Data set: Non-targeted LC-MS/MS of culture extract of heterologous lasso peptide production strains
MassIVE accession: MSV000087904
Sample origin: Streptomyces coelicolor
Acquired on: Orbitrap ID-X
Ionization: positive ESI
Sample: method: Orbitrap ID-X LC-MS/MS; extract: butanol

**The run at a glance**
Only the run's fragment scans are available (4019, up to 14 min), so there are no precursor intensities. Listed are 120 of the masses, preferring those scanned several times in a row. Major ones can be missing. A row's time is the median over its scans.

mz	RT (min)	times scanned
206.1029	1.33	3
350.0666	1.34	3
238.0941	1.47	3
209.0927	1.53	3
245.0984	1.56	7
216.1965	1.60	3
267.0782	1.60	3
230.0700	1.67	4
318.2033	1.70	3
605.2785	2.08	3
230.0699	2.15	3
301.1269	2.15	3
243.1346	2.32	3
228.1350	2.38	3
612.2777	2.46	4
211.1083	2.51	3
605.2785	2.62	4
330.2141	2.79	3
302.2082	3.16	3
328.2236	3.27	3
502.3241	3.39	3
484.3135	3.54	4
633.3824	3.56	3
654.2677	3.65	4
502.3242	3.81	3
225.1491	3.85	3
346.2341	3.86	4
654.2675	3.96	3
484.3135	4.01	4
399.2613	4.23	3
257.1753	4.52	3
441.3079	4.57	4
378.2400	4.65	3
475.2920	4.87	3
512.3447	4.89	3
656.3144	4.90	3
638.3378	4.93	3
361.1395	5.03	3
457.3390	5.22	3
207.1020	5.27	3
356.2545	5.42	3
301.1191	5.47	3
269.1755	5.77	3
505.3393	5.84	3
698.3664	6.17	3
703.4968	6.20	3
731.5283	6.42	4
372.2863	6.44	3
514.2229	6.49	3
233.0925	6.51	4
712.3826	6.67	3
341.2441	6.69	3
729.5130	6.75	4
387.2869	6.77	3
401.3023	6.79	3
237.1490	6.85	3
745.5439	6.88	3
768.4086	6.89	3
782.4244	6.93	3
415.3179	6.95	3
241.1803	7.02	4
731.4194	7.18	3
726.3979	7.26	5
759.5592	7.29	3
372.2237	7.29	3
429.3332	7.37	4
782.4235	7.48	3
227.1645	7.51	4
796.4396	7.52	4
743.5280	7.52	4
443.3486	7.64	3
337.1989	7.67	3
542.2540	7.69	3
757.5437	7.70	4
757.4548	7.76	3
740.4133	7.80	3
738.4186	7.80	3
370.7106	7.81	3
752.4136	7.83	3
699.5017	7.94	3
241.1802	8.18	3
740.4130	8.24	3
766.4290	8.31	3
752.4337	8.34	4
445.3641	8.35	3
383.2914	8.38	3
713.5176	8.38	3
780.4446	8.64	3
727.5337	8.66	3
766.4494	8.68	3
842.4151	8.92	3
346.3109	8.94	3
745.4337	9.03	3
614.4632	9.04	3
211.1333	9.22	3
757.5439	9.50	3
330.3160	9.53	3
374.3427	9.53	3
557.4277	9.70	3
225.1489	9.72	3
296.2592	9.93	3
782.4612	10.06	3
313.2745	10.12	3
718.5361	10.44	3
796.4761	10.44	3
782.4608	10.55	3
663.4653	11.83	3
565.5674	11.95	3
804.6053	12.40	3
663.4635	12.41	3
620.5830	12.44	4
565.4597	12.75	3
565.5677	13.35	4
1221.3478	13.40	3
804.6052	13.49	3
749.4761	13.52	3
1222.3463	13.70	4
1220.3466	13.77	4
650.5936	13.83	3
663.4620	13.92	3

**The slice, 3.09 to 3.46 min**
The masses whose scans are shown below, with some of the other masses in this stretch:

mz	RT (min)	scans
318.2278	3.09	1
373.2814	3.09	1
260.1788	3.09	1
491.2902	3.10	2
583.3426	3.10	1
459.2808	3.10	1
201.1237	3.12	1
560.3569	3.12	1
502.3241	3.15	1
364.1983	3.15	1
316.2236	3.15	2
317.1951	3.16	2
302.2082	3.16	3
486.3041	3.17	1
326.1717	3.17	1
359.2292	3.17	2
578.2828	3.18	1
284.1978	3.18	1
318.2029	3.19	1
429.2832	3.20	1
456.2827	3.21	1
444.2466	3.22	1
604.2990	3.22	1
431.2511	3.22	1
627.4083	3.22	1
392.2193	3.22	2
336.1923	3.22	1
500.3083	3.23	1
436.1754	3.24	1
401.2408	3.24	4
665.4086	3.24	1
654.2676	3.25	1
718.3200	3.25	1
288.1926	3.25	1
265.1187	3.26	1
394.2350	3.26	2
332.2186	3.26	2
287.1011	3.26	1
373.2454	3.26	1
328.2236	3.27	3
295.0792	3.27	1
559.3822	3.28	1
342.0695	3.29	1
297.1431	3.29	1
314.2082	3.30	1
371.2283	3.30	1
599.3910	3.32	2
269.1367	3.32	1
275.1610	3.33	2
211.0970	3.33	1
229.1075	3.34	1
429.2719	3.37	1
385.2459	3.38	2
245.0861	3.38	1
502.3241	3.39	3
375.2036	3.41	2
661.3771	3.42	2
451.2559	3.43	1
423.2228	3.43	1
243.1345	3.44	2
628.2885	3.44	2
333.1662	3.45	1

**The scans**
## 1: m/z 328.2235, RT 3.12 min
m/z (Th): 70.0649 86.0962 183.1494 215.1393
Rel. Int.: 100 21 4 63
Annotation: Ion C16H30N3O4+, likely [M+H]+ of C16H29N3O4; structure open. Estimated probability 1.00.
Peak formulas, by exact mass: 70.0649 C4H8N+; 86.0962 C5H12N+; 183.1494 C10H19N2O+; 215.1393 C10H19N2O3+
Ranked candidates for C16H29N3O4 [M+H]+: Ile-Pro-Val, CCC(C)C(N)C(=O)N1CCCC1C(=O)NC(C(=O)O)C(C)C: 0.13; not listed: 0.87

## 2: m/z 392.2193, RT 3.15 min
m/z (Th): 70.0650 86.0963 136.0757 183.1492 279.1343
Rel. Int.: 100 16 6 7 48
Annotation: Tentatively Ile-Pro-Tyr, CCC(C)C(N)C(=O)N1CCCC1C(=O)NC(Cc1ccc(O)cc1)C(=O)O or a related isomer (C20H29N3O5, [M+H]+). Estimated probability 0.53.
Peak formulas, by exact mass: 70.0650 C4H8N+; 86.0963 C5H12N+; 136.0757 C8H10NO+; 183.1492 C10H19N2O+; 279.1343 C14H19N2O4+
Ranked candidates for C20H29N3O5 [M+H]+: Ile-Pro-Tyr, CCC(C)C(N)C(=O)N1CCCC1C(=O)NC(Cc1ccc(O)cc1)C(=O)O: 0.29; Leu-Pro-Tyr, CC(C)CC(N)C(=O)N1CCCC1C(=O)NC(Cc1ccc(O)cc1)C(=O)O: 0.15; not listed: 0.56

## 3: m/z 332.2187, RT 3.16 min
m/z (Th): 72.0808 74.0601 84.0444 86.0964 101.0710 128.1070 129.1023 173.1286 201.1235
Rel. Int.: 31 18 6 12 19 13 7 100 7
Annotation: Ion C15H30N3O5+, likely [M+H]+ of C15H29N3O5; structure open. Estimated probability 0.97.
Peak formulas, by exact mass: 72.0808 C4H10N+; 74.0601 C3H8NO+; 84.0444 C4H6NO+; 86.0964 C5H12N+; 101.0710 C4H9N2O+; 128.1070 C7H14NO+; 129.1023 C6H13N2O+; 173.1286 C8H17N2O2+; 201.1235 C9H17N2O3+
Ranked candidates for C15H29N3O5 [M+H]+: Thr-Val-Leu, CC(C)CC(NC(=O)C(NC(=O)C(N)C(C)O)C(C)C)C(=O)O: 0.20; Thr-Val-Ile, CCC(C)C(NC(=O)C(NC(=O)C(N)C(C)O)C(C)C)C(=O)O: 0.14; not listed: 0.66

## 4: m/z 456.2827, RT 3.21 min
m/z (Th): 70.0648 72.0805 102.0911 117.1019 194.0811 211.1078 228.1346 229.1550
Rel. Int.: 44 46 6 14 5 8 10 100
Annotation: Composition C21H38N5O6+; not identified further. Estimated probability 1.00.
Peak formulas, by exact mass: 70.0648 C4H8N+; 72.0805 C4H10N+; 102.0911 C5H12NO+; 117.1019 C5H13N2O+; 194.0811 C10H12NO3+; 211.1078 C10H15N2O3+; 228.1346 C10H18N3O3+; 229.1550 C11H21N2O3+

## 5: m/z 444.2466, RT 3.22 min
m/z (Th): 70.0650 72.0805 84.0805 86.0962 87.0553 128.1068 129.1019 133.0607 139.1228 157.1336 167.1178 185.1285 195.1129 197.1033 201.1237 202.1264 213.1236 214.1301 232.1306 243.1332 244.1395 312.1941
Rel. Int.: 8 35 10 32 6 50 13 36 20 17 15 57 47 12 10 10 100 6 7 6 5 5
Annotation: Ion C19H34N5O7+, likely [M+H]+ of C19H33N5O7; structure open. Estimated probability 0.93.
Peak formulas, by exact mass: 70.0650 C4H8N+; 72.0805 C4H10N+; 84.0805 C5H10N+; 86.0962 C5H12N+; 87.0553 C3H7N2O+; 128.1068 C7H14NO+; 129.1019 C6H13N2O+; 133.0607 C4H9N2O3+; 139.1228 C8H15N2+; 157.1336 C8H17N2O+; 167.1178 C9H15N2O+; 185.1285 C9H17N2O2+; 195.1129 C10H15N2O2+; 197.1033 C8H13N4O2+; 201.1237 C9H17N2O3+; 213.1236 C10H17N2O3+; 214.1301 C8H16N5O2+; 243.1332 C11H19N2O4+; 244.1395 C9H18N5O3+

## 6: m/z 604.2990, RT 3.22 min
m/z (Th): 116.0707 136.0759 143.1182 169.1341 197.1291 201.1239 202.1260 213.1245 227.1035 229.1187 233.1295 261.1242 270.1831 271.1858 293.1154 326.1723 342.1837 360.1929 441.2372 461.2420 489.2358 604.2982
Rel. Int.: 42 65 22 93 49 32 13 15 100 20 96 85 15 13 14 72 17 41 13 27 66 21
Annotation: Likely beta-casochemotide-1, CC(C)C(NC(=O)C1CCCN1C(=O)C(N)Cc1ccc(O)cc1)C(=O)NC(CCC(=O)O)C(=O)N1CCCC1C(=O)O or a close isomer (C29H41N5O9, [M+H]+). Estimated probability 0.77. Likely class: Polypeptides.
Peak formulas, by exact mass: 116.0707 C5H10NO2+; 136.0759 C8H10NO+; 143.1182 C7H15N2O+; 169.1341 C9H17N2O+; 197.1291 C10H17N2O2+; 201.1239 C9H17N2O3+; 213.1245 C10H17N2O3+; 227.1035 C10H15N2O4+; 229.1187 C10H17N2O4+; 233.1295 C13H17N2O2+; 261.1242 C14H17N2O3+; 293.1154 C17H15N3O2+•; 342.1837 C21H26O4+•; 360.1929 C19H26N3O4+; 489.2358 C24H33N4O7+; 604.2982 C29H42N5O9+ precursor

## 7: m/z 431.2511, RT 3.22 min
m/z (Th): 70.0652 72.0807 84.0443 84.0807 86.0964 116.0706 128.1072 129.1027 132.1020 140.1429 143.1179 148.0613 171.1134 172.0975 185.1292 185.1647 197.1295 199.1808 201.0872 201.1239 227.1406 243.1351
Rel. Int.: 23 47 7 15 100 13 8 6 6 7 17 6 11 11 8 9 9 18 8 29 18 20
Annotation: Ion C19H35N4O7+, likely [M+H]+ of C19H34N4O7; structure open. Estimated probability 0.94.
Peak formulas, by exact mass: 70.0652 C4H8N+; 72.0807 C4H10N+; 84.0443 C4H6NO+; 84.0807 C5H10N+; 86.0964 C5H12N+; 116.0706 C5H10NO2+; 128.1072 C7H14NO+; 129.1027 C6H13N2O+; 132.1020 C6H14NO2+; 140.1429 C9H18N+; 143.1179 C7H15N2O+; 148.0613 C5H10NO4+; 171.1134 C8H15N2O2+; 172.0975 C8H14NO3+; 185.1292 C9H17N2O2+; 185.1647 C10H21N2O+; 197.1295 C10H17N2O2+; 199.1808 C11H23N2O+; 201.0872 C8H13N2O4+; 201.1239 C9H17N2O3+; 243.1351 C11H19N2O4+

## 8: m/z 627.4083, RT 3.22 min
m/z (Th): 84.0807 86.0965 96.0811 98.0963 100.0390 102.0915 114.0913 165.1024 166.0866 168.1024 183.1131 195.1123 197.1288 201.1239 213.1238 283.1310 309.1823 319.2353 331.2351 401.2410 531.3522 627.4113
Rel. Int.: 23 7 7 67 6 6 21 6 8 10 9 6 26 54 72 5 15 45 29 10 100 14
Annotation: Low-mass fragments fit 168.1024 C9H14NO2+, 165.1024 C9H13N2O+, 114.0913 C6H12NO+, 102.0915 C5H12NO+, 100.0390 C4H6NO2+, 98.0963 C6H12N+, 96.0811 C6H10N+, 86.0965 C5H12N+, 84.0807 C5H10N+. Tentative formulas, best first: C30H55N6O8+, score 0.14. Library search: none.

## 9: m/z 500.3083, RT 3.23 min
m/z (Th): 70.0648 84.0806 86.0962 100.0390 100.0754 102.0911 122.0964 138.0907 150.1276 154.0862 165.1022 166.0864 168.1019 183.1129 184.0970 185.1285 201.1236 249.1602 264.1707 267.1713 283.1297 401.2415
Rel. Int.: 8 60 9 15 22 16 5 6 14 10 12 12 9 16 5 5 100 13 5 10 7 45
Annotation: Ion C23H42N5O7+, likely [M+H]+ of C23H41N5O7; structure open. Estimated probability 0.81.
Peak formulas, by exact mass: 70.0648 C4H8N+; 84.0806 C5H10N+; 86.0962 C5H12N+; 100.0390 C4H6NO2+; 100.0754 C5H10NO+; 102.0911 C5H12NO+; 122.0964 C8H12N+; 138.0907 C8H12NO+; 150.1276 C10H16N+; 154.0862 C8H12NO2+; 165.1022 C9H13N2O+; 166.0864 C9H12NO2+; 168.1019 C9H14NO2+; 183.1129 C9H15N2O2+; 184.0970 C9H14NO3+; 185.1285 C9H17N2O2+; 201.1236 C9H17N2O3+; 249.1602 C14H21N2O2+; 264.1707 C14H22N3O2+; 267.1713 C14H23N2O3+; 283.1297 C13H19N2O5+

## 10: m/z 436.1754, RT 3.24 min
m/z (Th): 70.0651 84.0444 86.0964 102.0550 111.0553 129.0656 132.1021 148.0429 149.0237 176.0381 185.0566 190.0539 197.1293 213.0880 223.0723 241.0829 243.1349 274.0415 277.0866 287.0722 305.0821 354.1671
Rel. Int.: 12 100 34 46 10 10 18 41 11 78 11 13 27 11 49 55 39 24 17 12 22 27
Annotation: Ion C17H30N3O8S+, likely [M+H]+ of C17H29N3O8S; structure open. Estimated probability 0.99.
Peak formulas, by exact mass: 70.0651 C4H8N+; 84.0444 C4H6NO+; 86.0964 C5H12N+; 102.0550 C4H8NO2+; 111.0553 C5H7N2O+; 129.0656 C5H9N2O2+; 132.1021 C6H14NO2+; 148.0429 C5H10NO2S+; 149.0237 C8H5O3+; 176.0381 C6H10NO3S+; 185.0566 C7H9N2O4+; 190.0539 C7H12NO3S+; 197.1293 C10H17N2O2+; 213.0880 C9H13N2O4+; 223.0723 C10H11N2O4+; 241.0829 C10H13N2O5+; 243.1349 C11H19N2O4+; 277.0866 C10H17N2O5S+; 287.0722 C14H13N3O2S+•; 305.0821 C14H15N3O3S+•; 354.1671 C16H24N3O6+

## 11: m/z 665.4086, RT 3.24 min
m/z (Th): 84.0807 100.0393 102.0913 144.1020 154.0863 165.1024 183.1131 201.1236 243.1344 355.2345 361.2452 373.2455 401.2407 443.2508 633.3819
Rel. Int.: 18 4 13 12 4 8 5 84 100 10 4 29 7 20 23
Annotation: Precursor loses CH4O to 633.3819. Low-mass fragments fit 165.1024 C9H13N2O+, 144.1020 C7H14NO2+, 102.0913 C5H12NO+, 84.0807 C5H10N+. No confident formula. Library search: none.

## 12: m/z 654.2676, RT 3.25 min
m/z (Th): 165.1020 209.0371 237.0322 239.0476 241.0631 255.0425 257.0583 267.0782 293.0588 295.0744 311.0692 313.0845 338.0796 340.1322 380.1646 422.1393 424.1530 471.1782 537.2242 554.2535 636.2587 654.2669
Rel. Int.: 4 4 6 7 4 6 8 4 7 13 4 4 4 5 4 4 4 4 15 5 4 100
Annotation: Tentative formulas, best first: C36H41NNaO9+, score 0.29. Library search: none.

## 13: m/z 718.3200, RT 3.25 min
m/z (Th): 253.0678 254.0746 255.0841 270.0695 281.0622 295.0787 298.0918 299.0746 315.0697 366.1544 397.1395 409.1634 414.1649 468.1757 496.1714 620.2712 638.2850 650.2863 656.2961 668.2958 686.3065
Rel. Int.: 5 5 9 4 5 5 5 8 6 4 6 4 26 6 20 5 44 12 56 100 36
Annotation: Tentative formulas, best first: C35H48N3O13+, score 0.12. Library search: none.

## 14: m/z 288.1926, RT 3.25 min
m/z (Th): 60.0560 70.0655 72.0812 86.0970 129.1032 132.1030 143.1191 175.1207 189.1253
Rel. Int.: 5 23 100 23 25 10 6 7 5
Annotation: Ion C13H26N3O4+, likely [M+H]+ of C13H25N3O4; structure open. Estimated probability 0.97.
Peak formulas, by exact mass: 70.0655 C4H8N+; 72.0812 C4H10N+; 86.0970 C5H12N+; 129.1032 C6H13N2O+
Ranked candidates for C13H25N3O4 [M+H]+: Val-Gly-Ile, CCC(C)C(NC(=O)CNC(=O)C(N)C(C)C)C(=O)O: 0.36; Val-Gly-Leu, CC(C)CC(NC(=O)CNC(=O)C(N)C(C)C)C(=O)O: 0.09; not listed: 0.55

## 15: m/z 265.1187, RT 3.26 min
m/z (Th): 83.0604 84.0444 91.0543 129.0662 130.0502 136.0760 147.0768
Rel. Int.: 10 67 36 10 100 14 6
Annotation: Level 2: Phenylacetylglutamine | C13H16N2O4 | [M+H]+ | N=C(O)CCC(N=C(O)Cc1ccccc1)C(=O)O.
Peak formulas, by exact mass: 83.0604 C4H7N2+; 84.0444 C4H6NO+; 91.0543 C7H7+ benzyl/tropylium; 129.0662 C5H9N2O2+; 130.0502 C5H8NO3+ from *C(CCC(=N)O)C(=O)O; 136.0760 C8H10NO+ from *N=C(O)Cc1ccccc1; 147.0768 C5H11N2O3+

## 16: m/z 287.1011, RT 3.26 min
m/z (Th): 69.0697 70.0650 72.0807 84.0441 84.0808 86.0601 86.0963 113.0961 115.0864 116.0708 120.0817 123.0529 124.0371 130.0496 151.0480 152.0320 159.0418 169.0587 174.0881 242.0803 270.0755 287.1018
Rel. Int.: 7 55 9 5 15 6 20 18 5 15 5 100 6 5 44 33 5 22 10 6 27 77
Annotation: Comes out with scan 15, and the two masses fit one molecule, C13H16N2O4, as [M+H]+ there and [M+Na]+ here. [M+Na]+ of C13H16N2O4, probably Phenylacetylglutamine, NC(=O)CCC(NC(=O)Cc1ccccc1)C(=O)O. Estimated probability 0.78.
Peak formulas, by exact mass: 69.0697 C5H9+; 70.0650 C4H8N+; 72.0807 C4H10N+; 84.0441 C4H6NO+; 84.0808 C5H10N+; 86.0601 C4H8NO+; 86.0963 C5H12N+; 113.0961 C7H13O+; 115.0864 C5H11N2O+; 116.0708 C5H10NO2+; 120.0817 C8H10N+; 123.0529 C4H8N2NaO+; 124.0371 C4H7NNaO2+; 130.0496 C5H8NO3+ from *C(CCC(N)=O)C(=O)O; 151.0480 C5H8N2NaO2+; 152.0320 C5H7NNaO3+; 159.0418 C8H8NaO2+; 169.0587 C5H10N2NaO3+; 174.0881 C9H13NNaO+; 287.1018 C13H16N2NaO4+ precursor
Ranked candidates for C13H16N2O4 [M+Na]+: Phenylacetylglutamine, NC(=O)CCC(NC(=O)Cc1ccccc1)C(=O)O: 0.78; not listed: 0.22

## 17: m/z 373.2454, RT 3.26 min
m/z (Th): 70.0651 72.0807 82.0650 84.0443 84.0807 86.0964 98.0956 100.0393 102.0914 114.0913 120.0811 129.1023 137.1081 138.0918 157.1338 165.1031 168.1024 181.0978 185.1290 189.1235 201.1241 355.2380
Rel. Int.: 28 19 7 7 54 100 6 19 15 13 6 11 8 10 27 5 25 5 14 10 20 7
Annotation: Ion formula probably C17H33N4O5+. Estimated probability 0.61.
Peak formulas, by exact mass: 70.0651 C4H8N+; 72.0807 C4H10N+; 82.0650 C5H8N+; 84.0443 C4H6NO+; 84.0807 C5H10N+; 86.0964 C5H12N+; 98.0956 C6H12N+; 100.0393 C4H6NO2+; 102.0914 C5H12NO+; 114.0913 C6H12NO+; 120.0811 C8H10N+; 129.1023 C6H13N2O+; 137.1081 C8H13N2+; 138.0918 C8H12NO+; 157.1338 C8H17N2O+; 165.1031 C9H13N2O+; 168.1024 C9H14NO2+; 181.0978 C9H13N2O2+; 185.1290 C9H17N2O2+; 189.1235 C8H17N2O3+; 201.1241 C9H17N2O3+

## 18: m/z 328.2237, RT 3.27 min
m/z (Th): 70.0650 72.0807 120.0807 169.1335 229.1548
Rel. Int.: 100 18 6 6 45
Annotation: Tentatively Diprotin B, CC(C)CC(NC(=O)C1CCCN1C(=O)C(N)C(C)C)C(=O)O or a related isomer (C16H29N3O4, [M+H]+). Estimated probability 0.52. Likely class: Carboxylic acids and derivatives.
Peak formulas, by exact mass: 70.0650 C4H8N+; 72.0807 C4H10N+; 120.0807 C8H10N+; 169.1335 C9H17N2O+; 229.1548 C11H21N2O3+ (loss of C5H9NO)
Ranked candidates for C16H29N3O4 [M+H]+: Diprotin B, CC(C)CC(NC(=O)C1CCCN1C(=O)C(N)C(C)C)C(=O)O: 0.30; CCC(C)C(NC(=O)C1CCCN1C(=O)C(N)C(C)C)C(=O)O: 0.11; not listed: 0.59

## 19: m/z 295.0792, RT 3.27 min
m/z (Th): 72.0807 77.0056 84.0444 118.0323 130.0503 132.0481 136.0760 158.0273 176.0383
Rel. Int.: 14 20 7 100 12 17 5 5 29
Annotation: Low-mass fragments fit 136.0760 C8H10NO+, 130.0503 C5H8NO3+, 84.0444 C4H6NO+, 72.0807 C4H10N+. Tentative formulas, best first: C10H19N2O4S2+, score 0.13. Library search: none.

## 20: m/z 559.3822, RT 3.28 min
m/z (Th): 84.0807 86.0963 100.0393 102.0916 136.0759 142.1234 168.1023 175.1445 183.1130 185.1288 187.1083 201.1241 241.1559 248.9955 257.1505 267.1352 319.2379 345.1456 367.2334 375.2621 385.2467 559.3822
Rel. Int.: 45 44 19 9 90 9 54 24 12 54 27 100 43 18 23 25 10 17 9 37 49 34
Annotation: Ion formula probably C26H51N6O7+. Estimated probability 0.58.
Peak formulas, by exact mass: 84.0807 C5H10N+; 86.0963 C5H12N+; 100.0393 C4H6NO2+; 102.0916 C5H12NO+; 136.0759 C8H10NO+; 142.1234 C8H16NO+; 168.1023 C9H14NO2+; 175.1445 C8H19N2O2+; 183.1130 C9H15N2O2+; 185.1288 C9H17N2O2+; 187.1083 C8H15N2O3+; 201.1241 C9H17N2O3+; 319.2379 C19H31N2O2+; 367.2334 C18H31N4O4+; 385.2467 C20H35NO6+•; 559.3822 C26H51N6O7+ precursor
Ranked candidates for C26H50N6O7 [M+H]+: CC(=O)N(C)CCCCCNC(=O)CCC(=O)N(O)CCCCCNC(=O)CCC(=O)N(O)CCCCCN: 0.38; not listed: 0.62

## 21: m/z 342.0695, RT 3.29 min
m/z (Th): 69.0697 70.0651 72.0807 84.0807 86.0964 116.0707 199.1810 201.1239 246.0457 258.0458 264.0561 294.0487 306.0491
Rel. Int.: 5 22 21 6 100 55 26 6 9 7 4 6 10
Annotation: Precursor loses 2 H2O to 306.0491. Low-mass fragments fit 116.0707 C5H10NO2+, 86.0964 C5H12N+, 84.0807 C5H10N+, 72.0807 C4H10N+, 70.0651 C4H8N+, 69.0697 C5H9+. No confident formula. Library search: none.

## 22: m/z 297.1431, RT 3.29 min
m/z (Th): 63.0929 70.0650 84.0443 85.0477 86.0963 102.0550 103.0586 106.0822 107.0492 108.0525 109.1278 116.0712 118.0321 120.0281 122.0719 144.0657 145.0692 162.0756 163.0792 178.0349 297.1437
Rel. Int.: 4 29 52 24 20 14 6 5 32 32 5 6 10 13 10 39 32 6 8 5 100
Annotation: Ion C12H22N2NaO5+, likely [M+Na]+ of C12H22N2O5; structure open. Another ion of the same compound would help confirm this. Estimated probability 0.93.
Peak formulas, by exact mass: 70.0650 C4H8N+; 84.0443 C4H6NO+; 86.0963 C5H12N+; 102.0550 C4H8NO2+; 107.0492 C7H7O+; 116.0712 C5H10NO2+; 122.0719 C8H10O+•; 144.0657 C6H10NO3+; 162.0756 C6H12NO4+; 297.1437 C12H22N2NaO5+ precursor

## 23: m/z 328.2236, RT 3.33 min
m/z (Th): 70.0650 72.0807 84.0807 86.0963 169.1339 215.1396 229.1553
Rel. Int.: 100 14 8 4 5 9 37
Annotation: Tentatively Diprotin B, CC(C)CC(NC(=O)C1CCCN1C(=O)C(N)C(C)C)C(=O)O or a related isomer (C16H29N3O4, [M+H]+). Estimated probability 0.52.
Peak formulas, by exact mass: 70.0650 C4H8N+; 72.0807 C4H10N+; 84.0807 C5H10N+; 86.0963 C5H12N+; 169.1339 C9H17N2O+; 215.1396 C10H19N2O3+; 229.1553 C11H21N2O3+ (loss of C5H9NO)
Ranked candidates for C16H29N3O4 [M+H]+: Diprotin B, CC(C)CC(NC(=O)C1CCCN1C(=O)C(N)C(C)C)C(=O)O: 0.30; CCC(C)C(NC(=O)C1CCCN1C(=O)C(N)C(C)C)C(=O)O: 0.11; not listed: 0.59

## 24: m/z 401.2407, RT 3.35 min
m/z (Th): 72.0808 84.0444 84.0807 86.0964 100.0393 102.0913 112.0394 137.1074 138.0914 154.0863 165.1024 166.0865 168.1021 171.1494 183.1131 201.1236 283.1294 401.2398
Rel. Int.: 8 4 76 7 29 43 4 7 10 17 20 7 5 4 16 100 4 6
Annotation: [M+H]+ of C18H32N4O6. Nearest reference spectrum Bisucaberin, O=C1CCC(=O)N(O)CCCCCNC(=O)CCC(=O)N(O)CCCCCN1; the fit is partial, so an isomer is as likely.
Peak formulas, by exact mass: 72.0808 C4H10N+; 84.0444 C4H6NO+; 84.0807 C5H10N+; 86.0964 C5H12N+; 100.0393 C4H6NO2+; 102.0913 C5H12NO+; 112.0394 C5H6NO2+; 137.1074 C8H13N2+; 138.0914 C8H12NO+; 154.0863 C8H12NO2+; 165.1024 C9H13N2O+; 166.0865 C9H12NO2+; 168.1021 C9H14NO2+; 183.1131 C9H15N2O2+; 201.1236 C9H17N2O3+; 283.1294 C13H19N2O5+; 401.2398 C18H33N4O6+ precursor

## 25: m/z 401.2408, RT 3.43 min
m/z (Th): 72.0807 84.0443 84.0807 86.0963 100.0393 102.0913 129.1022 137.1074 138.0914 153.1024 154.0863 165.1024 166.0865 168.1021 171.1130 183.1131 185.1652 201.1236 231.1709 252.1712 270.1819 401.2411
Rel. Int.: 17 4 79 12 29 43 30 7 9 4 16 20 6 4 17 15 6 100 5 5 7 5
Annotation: Formula C18H32N4O6, ion [M+H]+. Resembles Bisucaberin (O=C1CCC(=O)N(O)CCCCCNC(=O)CCC(=O)N(O)CCCCCN1) but not peak for peak; possibly an isomer.
Peak formulas, by exact mass: 72.0807 C4H10N+; 84.0443 C4H6NO+; 84.0807 C5H10N+; 86.0963 C5H12N+; 100.0393 C4H6NO2+; 102.0913 C5H12NO+; 137.1074 C8H13N2+; 138.0914 C8H12NO+; 154.0863 C8H12NO2+; 165.1024 C9H13N2O+; 166.0865 C9H12NO2+; 168.1021 C9H14NO2+; 183.1131 C9H15N2O2+; 201.1236 C9H17N2O3+; 401.2411 C18H33N4O6+ precursor

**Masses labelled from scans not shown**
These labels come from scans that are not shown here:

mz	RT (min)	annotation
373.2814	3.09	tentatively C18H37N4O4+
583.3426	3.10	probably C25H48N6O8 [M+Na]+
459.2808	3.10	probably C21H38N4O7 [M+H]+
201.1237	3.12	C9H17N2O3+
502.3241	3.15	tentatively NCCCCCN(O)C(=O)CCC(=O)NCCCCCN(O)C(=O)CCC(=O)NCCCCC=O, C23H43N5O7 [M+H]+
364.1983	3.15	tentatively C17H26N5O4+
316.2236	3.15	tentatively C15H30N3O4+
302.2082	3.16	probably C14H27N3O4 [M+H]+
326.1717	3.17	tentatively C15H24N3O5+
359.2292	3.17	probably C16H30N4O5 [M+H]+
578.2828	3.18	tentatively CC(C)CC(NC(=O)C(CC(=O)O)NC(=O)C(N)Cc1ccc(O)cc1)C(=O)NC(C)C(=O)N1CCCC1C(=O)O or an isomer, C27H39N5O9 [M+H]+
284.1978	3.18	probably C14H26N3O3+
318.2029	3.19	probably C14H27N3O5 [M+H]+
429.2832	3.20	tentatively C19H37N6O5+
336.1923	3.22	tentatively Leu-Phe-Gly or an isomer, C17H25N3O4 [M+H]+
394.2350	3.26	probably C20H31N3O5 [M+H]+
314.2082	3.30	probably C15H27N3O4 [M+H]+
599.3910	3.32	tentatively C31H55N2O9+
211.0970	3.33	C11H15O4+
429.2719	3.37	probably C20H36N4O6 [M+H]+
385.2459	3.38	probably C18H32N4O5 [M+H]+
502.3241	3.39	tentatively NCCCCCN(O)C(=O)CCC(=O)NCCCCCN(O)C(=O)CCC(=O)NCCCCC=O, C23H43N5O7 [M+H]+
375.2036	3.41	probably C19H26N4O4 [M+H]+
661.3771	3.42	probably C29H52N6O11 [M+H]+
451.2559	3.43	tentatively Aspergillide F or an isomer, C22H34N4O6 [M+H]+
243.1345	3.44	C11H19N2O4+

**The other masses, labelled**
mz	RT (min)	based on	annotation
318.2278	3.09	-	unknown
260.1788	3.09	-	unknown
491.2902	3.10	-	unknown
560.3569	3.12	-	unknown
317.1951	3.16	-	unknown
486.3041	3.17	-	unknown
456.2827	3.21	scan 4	C21H38N5O6+
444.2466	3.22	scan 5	probably C19H33N5O7 [M+H]+
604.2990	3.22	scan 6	likely beta-casochemotide-1 or an isomer, C29H41N5O9 [M+H]+
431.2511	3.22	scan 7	probably C19H34N4O7 [M+H]+
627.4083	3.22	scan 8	unknown
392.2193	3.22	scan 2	tentatively Ile-Pro-Tyr or an isomer, C20H29N3O5 [M+H]+
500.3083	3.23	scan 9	probably C23H41N5O7 [M+H]+
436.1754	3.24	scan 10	probably C17H29N3O8S [M+H]+
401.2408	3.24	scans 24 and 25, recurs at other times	tentatively Bisucaberin or an isomer, C18H32N4O6 [M+H]+ (perhaps background, or a peak's tail)
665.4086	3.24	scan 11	unknown
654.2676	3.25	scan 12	unknown
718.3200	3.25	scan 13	unknown
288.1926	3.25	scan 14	probably C13H25N3O4 [M+H]+
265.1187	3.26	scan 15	putatively Phenylacetylglutamine, C13H16N2O4 [M+H]+
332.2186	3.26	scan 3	probably C15H29N3O5 [M+H]+
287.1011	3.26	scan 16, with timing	probably [M+Na]+ of the molecule that gives 265.1187 (putatively Phenylacetylglutamine)
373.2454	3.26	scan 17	tentatively C17H33N4O5+
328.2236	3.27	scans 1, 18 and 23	tentatively Diprotin B or an isomer, C16H29N3O4 [M+H]+
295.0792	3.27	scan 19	unknown
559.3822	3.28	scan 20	tentatively C26H51N6O7+
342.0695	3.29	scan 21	unknown
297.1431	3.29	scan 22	probably C12H22N2O5 [M+Na]+
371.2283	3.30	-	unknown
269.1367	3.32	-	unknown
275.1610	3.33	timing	probably [M+H]+ of the molecule that gives 297.1431 (C12H22N2O5)
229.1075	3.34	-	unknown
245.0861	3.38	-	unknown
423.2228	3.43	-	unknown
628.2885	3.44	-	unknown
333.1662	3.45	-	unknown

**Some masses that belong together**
- At 3.26 min, 2 masses probably come from one molecule, putatively Phenylacetylglutamine (C13H16N2O4): 265.1187 [M+H]+ and 287.1011 [M+Na]+.
- At 3.29 min, 2 masses probably come from one molecule, C12H22N2O5: 297.1431 [M+Na]+ and 275.1610 [M+H]+.